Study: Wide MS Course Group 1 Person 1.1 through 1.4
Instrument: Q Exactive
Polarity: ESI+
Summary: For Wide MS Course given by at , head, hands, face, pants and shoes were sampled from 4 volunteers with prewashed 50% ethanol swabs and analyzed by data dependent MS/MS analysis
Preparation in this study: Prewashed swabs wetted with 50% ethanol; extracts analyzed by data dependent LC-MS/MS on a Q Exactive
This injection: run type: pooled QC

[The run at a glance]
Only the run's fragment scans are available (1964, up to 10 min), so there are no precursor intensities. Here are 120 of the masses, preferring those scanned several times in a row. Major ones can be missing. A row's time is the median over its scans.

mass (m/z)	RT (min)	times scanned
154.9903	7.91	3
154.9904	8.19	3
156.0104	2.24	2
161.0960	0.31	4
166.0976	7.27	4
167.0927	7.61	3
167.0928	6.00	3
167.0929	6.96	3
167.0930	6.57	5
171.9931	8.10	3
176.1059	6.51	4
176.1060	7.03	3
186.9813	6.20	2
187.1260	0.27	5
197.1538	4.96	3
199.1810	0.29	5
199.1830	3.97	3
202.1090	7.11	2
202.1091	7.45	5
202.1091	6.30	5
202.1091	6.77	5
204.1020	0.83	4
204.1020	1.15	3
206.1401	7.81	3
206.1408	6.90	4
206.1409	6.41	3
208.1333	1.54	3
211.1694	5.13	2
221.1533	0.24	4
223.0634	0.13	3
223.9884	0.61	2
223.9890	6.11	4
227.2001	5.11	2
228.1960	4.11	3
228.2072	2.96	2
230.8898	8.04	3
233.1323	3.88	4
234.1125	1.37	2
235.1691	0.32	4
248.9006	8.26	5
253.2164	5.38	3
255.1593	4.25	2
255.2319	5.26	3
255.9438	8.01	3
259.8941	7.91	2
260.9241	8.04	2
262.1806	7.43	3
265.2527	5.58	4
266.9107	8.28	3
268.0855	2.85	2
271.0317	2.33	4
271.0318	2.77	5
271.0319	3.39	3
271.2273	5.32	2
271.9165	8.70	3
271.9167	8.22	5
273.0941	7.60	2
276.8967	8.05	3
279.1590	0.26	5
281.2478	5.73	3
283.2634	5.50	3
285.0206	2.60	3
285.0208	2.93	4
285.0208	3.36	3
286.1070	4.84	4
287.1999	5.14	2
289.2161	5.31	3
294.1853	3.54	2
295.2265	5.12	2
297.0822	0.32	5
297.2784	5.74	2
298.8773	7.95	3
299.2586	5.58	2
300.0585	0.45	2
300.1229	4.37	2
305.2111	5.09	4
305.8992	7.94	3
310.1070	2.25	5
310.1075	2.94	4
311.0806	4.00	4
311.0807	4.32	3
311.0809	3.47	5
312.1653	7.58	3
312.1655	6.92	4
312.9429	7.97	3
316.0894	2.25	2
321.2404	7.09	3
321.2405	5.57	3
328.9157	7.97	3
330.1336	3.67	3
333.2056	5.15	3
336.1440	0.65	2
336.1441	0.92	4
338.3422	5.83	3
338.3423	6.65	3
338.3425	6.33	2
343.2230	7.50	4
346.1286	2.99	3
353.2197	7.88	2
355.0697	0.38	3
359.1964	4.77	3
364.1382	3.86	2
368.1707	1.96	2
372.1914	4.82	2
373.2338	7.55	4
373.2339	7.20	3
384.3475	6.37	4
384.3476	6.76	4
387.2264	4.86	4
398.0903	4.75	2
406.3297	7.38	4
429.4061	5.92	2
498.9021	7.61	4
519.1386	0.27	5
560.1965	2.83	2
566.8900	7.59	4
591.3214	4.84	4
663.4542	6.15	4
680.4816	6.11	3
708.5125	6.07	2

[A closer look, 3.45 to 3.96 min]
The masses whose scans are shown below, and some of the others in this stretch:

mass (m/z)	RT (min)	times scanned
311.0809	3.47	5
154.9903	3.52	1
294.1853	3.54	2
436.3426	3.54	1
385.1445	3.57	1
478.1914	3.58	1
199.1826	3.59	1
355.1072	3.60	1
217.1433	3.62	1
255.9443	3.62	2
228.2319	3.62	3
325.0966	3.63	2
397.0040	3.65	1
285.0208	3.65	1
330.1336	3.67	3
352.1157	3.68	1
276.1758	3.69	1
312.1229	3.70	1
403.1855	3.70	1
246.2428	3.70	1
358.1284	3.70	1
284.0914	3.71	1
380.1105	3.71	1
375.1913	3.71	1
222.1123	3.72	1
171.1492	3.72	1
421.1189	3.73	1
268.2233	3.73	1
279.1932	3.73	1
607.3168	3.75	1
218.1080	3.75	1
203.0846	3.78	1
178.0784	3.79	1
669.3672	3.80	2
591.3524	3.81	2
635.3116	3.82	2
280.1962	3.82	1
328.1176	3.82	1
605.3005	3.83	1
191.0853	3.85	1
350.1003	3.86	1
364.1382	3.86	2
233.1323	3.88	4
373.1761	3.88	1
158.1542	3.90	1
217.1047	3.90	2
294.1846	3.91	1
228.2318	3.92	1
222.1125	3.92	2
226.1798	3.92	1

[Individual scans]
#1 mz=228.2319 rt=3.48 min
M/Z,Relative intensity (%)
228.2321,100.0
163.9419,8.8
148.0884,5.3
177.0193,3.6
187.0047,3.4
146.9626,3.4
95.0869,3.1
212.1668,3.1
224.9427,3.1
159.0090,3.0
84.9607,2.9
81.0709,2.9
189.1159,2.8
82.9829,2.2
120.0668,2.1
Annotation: Best ion formula, uncertain: C14H30NO+. This scan alone may not settle the call.

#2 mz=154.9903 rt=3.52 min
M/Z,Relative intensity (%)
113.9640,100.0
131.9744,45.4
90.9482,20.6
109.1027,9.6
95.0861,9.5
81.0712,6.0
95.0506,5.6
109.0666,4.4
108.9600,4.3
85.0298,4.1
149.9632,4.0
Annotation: Probably not a sample metabolite as such: iron adduct ion, FeC4H7N2O+. Estimated probability 0.92.

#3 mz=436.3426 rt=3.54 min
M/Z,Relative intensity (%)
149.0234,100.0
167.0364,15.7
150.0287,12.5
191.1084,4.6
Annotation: C26H46NO4+; most likely C26H42O4 as [M+NH4]+. No structure assigned. Estimated probability 0.84. Class: Benzene and substituted derivatives.
Fragment ions: m/z 149.0234 C8H5O3+
Ranked candidates for C26H42O4 [M+NH4]+: Dinonyl phthalate, CCCCCCCCCOC(=O)c1ccccc1C(=O)OCCCCCCCCC 10%; dinonan-2-yl benzene-1,3-dicarboxylate, CCCCCCCC(C)OC(=O)c1cccc(C(=O)OC(C)CCCCCCC)c1 3%; Di(2,6-dimethyl-4-heptyl) phthalate, CC(C)CC(CC(C)C)OC(=O)c1ccccc1C(=O)OC(CC(C)C)CC(C)C 3%; none of these 84%

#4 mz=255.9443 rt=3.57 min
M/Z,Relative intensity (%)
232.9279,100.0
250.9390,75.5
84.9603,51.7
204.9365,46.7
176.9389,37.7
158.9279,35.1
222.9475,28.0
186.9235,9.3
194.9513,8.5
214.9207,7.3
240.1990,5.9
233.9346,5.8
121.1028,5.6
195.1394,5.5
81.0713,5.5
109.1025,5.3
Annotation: Reads as inorganic or metal-containing ion. Estimated probability 0.80.

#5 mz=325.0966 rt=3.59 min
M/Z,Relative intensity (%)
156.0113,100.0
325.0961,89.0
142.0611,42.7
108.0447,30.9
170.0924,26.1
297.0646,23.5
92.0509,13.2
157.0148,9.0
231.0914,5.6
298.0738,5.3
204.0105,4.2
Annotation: C13H17N4O4S+; most likely C13H16N4O4S as [M+H]+. No structure assigned. Estimated probability 1.00. Class: Benzene and substituted derivatives.
Fragment ions: m/z 325.0961 C13H17N4O4S+ (precursor); m/z 170.0924 C7H12N3O2+; m/z 156.0113 C6H6NO2S+; m/z 142.0611 C5H8N3O2+; m/z 108.0447 C6H6NO+
Ranked candidates for C13H16N4O4S [M+H]+: CCOc1nc(NS(=O)(=O)c2ccc(N)cc2)cc(OC)n1 (in silico) 9%; CCOc1cc(NS(=O)(=O)c2ccc(N)cc2)nc(OC)n1 (in silico) 5%; CCOc1cc(OC)nc(NS(=O)(=O)c2ccc(N)cc2)n1 (in silico) 3%; none of these 83%

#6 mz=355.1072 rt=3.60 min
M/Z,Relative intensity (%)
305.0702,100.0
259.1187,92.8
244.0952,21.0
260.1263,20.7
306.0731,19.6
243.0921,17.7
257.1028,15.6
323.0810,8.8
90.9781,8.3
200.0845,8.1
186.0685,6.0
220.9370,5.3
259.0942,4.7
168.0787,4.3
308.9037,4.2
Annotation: C14H19N4O5S+; most likely C14H18N4O5S as [M+H]+. No structure assigned. Estimated probability 0.96.
Fragment ions: m/z 323.0810 C13H15N4O4S+; m/z 305.0702 C13H13N4O3S+; m/z 259.1187 C13H15N4O2+; m/z 244.0952 C12H12N4O2+•; m/z 243.0921 C9H15N4O2S+

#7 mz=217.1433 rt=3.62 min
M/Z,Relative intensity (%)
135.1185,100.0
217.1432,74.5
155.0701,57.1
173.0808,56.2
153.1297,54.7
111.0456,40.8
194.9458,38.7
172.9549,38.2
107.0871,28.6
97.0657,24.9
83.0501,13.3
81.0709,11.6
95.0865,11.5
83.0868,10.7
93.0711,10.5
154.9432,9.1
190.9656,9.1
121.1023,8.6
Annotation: Composition C11H21O4+; not identified further. This scan alone may not settle the call.

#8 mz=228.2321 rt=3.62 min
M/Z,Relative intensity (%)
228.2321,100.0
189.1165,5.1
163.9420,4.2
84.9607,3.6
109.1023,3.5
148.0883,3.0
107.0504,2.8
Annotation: Best ion formula, uncertain: C14H30NO+. This scan alone may not settle the call.

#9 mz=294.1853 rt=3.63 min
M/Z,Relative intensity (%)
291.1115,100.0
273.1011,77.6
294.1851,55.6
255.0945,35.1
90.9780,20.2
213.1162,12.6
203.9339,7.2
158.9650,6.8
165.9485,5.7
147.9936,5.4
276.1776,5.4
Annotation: Best ion formula, uncertain: C20H24NO+. This ion alone may not settle the call. Some main peaks are unassigned, so the spectrum may be mixed.

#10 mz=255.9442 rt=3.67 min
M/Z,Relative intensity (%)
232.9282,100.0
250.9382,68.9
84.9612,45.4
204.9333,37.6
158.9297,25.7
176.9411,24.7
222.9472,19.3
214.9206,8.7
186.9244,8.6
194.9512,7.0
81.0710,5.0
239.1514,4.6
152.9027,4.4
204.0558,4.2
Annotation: Reads as inorganic or metal-containing ion. Estimated probability 0.80.

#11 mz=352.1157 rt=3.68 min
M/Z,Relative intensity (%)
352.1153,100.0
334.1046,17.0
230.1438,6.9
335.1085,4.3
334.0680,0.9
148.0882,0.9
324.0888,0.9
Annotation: C18H19NNaO5+; most likely C18H19NO5 as [M+Na]+. No structure assigned. This ion alone may not settle the call. Estimated probability 0.91.
Fragment ions: m/z 352.1153 C18H19NNaO5+ (precursor); m/z 334.1046 C18H17NNaO4+

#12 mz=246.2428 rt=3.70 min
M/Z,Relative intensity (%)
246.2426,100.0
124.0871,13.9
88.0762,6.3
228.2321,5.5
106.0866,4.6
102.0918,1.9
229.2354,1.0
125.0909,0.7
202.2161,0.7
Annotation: Composition C14H32NO2+; not identified further. Estimated probability 0.99. Class: Fatty Acyls.
Fragment ions: m/z 246.2426 C14H32NO2+ (precursor); m/z 228.2321 C14H30NO+; m/z 202.2161 C12H28NO+

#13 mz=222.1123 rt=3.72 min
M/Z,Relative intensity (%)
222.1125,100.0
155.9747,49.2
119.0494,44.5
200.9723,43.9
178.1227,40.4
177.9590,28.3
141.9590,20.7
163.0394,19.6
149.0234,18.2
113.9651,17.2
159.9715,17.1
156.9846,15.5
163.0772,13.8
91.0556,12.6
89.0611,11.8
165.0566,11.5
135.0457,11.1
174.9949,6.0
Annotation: Composition C12H16NO3+; not identified further.

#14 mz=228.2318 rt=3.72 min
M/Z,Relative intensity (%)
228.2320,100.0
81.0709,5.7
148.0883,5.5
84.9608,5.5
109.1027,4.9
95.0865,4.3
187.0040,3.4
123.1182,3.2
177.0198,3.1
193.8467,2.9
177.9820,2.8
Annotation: Best ion formula, uncertain: C14H30NO+.

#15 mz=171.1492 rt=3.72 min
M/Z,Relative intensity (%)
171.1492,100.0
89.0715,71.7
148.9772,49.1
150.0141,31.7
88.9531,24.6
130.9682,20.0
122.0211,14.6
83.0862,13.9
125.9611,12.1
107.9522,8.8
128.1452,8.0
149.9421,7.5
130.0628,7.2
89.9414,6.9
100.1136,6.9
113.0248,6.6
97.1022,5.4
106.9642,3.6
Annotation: Composition C9H19N2O+; not identified further. This scan alone may not settle the call.

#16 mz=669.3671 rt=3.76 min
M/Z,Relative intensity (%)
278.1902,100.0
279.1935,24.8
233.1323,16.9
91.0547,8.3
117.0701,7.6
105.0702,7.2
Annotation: Composition C42H50N2NaO4+; not identified further. Estimated probability 0.91.
Fragment ions: m/z 278.1902 C20H24N+; m/z 233.1323 C18H17+; m/z 117.0701 C9H9+; m/z 105.0702 C8H9+; m/z 91.0547 C7H7+
Ranked candidates for C21H25NO2 [2M+Na]+: CN(C)CCCC1(OC=O)c2ccccc2CCc2ccccc21 (in silico) 15%; none of these 85%

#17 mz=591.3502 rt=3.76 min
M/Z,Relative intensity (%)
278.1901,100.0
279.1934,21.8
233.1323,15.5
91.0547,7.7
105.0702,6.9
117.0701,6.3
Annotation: By mass alone: 117.0701 C9H9+, 105.0702 C8H9+, 91.0547 C7H7+. Tentative formulas, best first: C29H55N2O6S2+, score 0.13. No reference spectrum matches.

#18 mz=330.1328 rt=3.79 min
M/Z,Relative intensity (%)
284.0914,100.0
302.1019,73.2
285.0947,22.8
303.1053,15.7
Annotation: Appears at about the same time as scan 11, and the two masses fit one molecule, C18H19NO5, as [M+Na]+ there and [M+H]+ here. So this ion is probably C18H20NO5+.
Fragment ions: m/z 302.1019 C16H16NO5+; m/z 284.0914 C16H14NO4+

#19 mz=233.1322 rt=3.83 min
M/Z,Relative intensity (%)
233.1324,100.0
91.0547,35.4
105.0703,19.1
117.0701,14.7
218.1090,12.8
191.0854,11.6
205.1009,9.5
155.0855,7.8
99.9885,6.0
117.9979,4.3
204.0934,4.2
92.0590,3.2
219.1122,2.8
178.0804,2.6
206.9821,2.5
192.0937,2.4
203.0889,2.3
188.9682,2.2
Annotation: Composition C18H17+; not identified further. Estimated probability 1.00.
Fragment ions: m/z 233.1324 C18H17+ (precursor); m/z 218.1090 C17H14+•; m/z 205.1009 C16H13+; m/z 204.0934 C16H12+•; m/z 191.0854 C15H11+; m/z 155.0855 C12H11+; m/z 117.0701 C9H9+; m/z 105.0703 C8H9+; m/z 91.0547 C7H7+

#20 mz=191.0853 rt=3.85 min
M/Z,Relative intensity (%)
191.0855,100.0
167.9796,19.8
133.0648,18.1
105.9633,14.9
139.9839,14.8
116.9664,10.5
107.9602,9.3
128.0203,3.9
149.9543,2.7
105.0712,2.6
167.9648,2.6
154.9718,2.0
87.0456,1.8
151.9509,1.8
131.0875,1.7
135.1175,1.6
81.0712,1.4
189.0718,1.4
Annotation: Best ion formula, uncertain: C15H11+. Possibly formed in the source.

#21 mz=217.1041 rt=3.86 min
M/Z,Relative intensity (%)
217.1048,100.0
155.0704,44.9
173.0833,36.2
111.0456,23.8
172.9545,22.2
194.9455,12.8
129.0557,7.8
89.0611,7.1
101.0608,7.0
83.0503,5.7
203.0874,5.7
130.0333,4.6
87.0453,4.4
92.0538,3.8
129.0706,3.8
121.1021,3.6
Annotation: By mass alone: 129.0706 C10H9+. No confident formula. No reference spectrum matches.

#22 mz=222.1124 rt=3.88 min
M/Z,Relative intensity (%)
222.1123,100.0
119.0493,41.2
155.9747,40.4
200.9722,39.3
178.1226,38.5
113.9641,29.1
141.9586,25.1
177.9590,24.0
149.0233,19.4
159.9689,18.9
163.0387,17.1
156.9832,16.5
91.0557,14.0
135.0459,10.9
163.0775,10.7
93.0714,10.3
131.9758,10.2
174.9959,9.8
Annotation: Composition C12H16NO3+; not identified further.

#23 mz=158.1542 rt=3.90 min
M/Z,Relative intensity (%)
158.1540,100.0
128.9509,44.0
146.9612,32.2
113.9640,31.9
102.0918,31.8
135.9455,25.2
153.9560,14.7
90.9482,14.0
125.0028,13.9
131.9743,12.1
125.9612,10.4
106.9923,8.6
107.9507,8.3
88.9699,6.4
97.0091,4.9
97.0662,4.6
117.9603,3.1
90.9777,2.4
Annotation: Best ion formula, uncertain: C9H20NO+. Some main peaks are unassigned, so the spectrum may be mixed.

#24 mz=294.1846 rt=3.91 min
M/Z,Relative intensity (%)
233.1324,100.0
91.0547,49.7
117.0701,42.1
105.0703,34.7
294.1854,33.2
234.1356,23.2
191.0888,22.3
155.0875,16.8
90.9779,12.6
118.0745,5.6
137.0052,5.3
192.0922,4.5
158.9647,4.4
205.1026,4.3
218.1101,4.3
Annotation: Composition C20H24NO+; not identified further. Estimated probability 1.00. Class: Dibenzocycloheptenes.
Fragment ions: m/z 294.1854 C20H24NO+ (precursor); m/z 233.1324 C18H17+; m/z 205.1026 C16H13+; m/z 117.0701 C9H9+; m/z 105.0703 C8H9+; m/z 91.0547 C7H7+

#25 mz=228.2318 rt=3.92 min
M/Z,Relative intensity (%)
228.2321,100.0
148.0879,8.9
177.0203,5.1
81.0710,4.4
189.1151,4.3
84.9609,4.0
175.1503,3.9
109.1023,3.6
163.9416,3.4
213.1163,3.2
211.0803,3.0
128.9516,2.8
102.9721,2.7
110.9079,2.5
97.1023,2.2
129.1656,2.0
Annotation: Composition C14H30NO+; not identified further. This scan alone may not settle the call.

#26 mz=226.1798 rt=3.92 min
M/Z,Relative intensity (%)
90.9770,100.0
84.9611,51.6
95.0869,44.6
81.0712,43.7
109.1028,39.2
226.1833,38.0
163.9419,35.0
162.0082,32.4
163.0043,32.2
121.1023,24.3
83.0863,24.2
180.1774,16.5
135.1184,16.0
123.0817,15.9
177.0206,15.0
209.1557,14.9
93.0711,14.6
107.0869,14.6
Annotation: Best ion formula, uncertain: C13H24NO2+. This scan alone may not settle the call. Some main peaks are unassigned, so the spectrum may be mixed.

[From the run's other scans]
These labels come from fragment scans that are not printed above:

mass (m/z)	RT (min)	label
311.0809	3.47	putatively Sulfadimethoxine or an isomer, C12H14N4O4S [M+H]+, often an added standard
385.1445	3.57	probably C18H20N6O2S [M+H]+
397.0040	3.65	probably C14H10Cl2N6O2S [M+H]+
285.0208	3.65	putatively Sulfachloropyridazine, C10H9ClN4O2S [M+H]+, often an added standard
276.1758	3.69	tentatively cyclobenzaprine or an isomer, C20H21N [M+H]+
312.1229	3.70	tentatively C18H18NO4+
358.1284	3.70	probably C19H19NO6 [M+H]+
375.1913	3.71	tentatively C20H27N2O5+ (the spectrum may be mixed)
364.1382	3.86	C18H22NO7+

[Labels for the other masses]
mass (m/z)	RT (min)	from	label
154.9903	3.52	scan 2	probably an iron adduct ion
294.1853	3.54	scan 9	tentatively C20H24NO+ (the spectrum may be mixed)
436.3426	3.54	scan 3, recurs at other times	probably C26H42O4 [M+NH4]+ (perhaps background, or a peak's tail)
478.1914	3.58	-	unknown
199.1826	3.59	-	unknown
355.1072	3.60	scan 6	probably C14H18N4O5S [M+H]+
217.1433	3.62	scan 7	probably C11H21O4+
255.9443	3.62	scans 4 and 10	probably an inorganic or metal-containing ion
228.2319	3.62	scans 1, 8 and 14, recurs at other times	tentatively C14H30NO+ (perhaps background, or a peak's tail)
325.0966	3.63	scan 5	probably C13H16N4O4S [M+H]+
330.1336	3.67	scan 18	probably C18H19NO5 [M+H]+
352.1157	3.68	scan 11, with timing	probably [M+Na]+ of the molecule that gives 330.1336 (C18H19NO5)
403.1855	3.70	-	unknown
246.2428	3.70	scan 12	C14H32NO2+
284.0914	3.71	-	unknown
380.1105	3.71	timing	probably [M+Na]+ of the molecule that gives 358.1284 (C19H19NO6)
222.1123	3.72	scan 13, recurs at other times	probably C12H16NO3+ (perhaps background, or a peak's tail)
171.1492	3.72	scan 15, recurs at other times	probably C9H19N2O+ (perhaps background, or a peak's tail)
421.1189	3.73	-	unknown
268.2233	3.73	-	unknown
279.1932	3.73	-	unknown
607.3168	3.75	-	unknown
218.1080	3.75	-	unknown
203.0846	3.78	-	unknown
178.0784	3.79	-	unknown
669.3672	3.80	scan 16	C42H50N2NaO4+
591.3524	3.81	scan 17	unknown
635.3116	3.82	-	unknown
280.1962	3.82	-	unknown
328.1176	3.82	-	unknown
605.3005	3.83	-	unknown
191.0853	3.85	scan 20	tentatively C15H11+
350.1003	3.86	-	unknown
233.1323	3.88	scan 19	C18H17+
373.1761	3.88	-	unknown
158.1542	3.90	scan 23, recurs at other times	tentatively C9H20NO+ (the spectrum may be mixed) (perhaps background, or a peak's tail)
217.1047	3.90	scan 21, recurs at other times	unknown (perhaps background, or a peak's tail)
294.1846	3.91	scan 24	C20H24NO+
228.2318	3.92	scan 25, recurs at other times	probably C14H30NO+ (perhaps background, or a peak's tail)
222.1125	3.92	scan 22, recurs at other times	probably C12H16NO3+ (perhaps background, or a peak's tail)
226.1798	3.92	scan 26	tentatively C13H24NO2+ (the spectrum may be mixed)

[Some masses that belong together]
- At 3.67 min, 2 masses probably come from one molecule, C18H19NO5: 330.1336 [M+H]+ and 352.1157 [M+Na]+.
- At 3.70 min, 2 masses probably come from one molecule, C19H19NO6: 358.1284 [M+H]+ and 380.1105 [M+Na]+.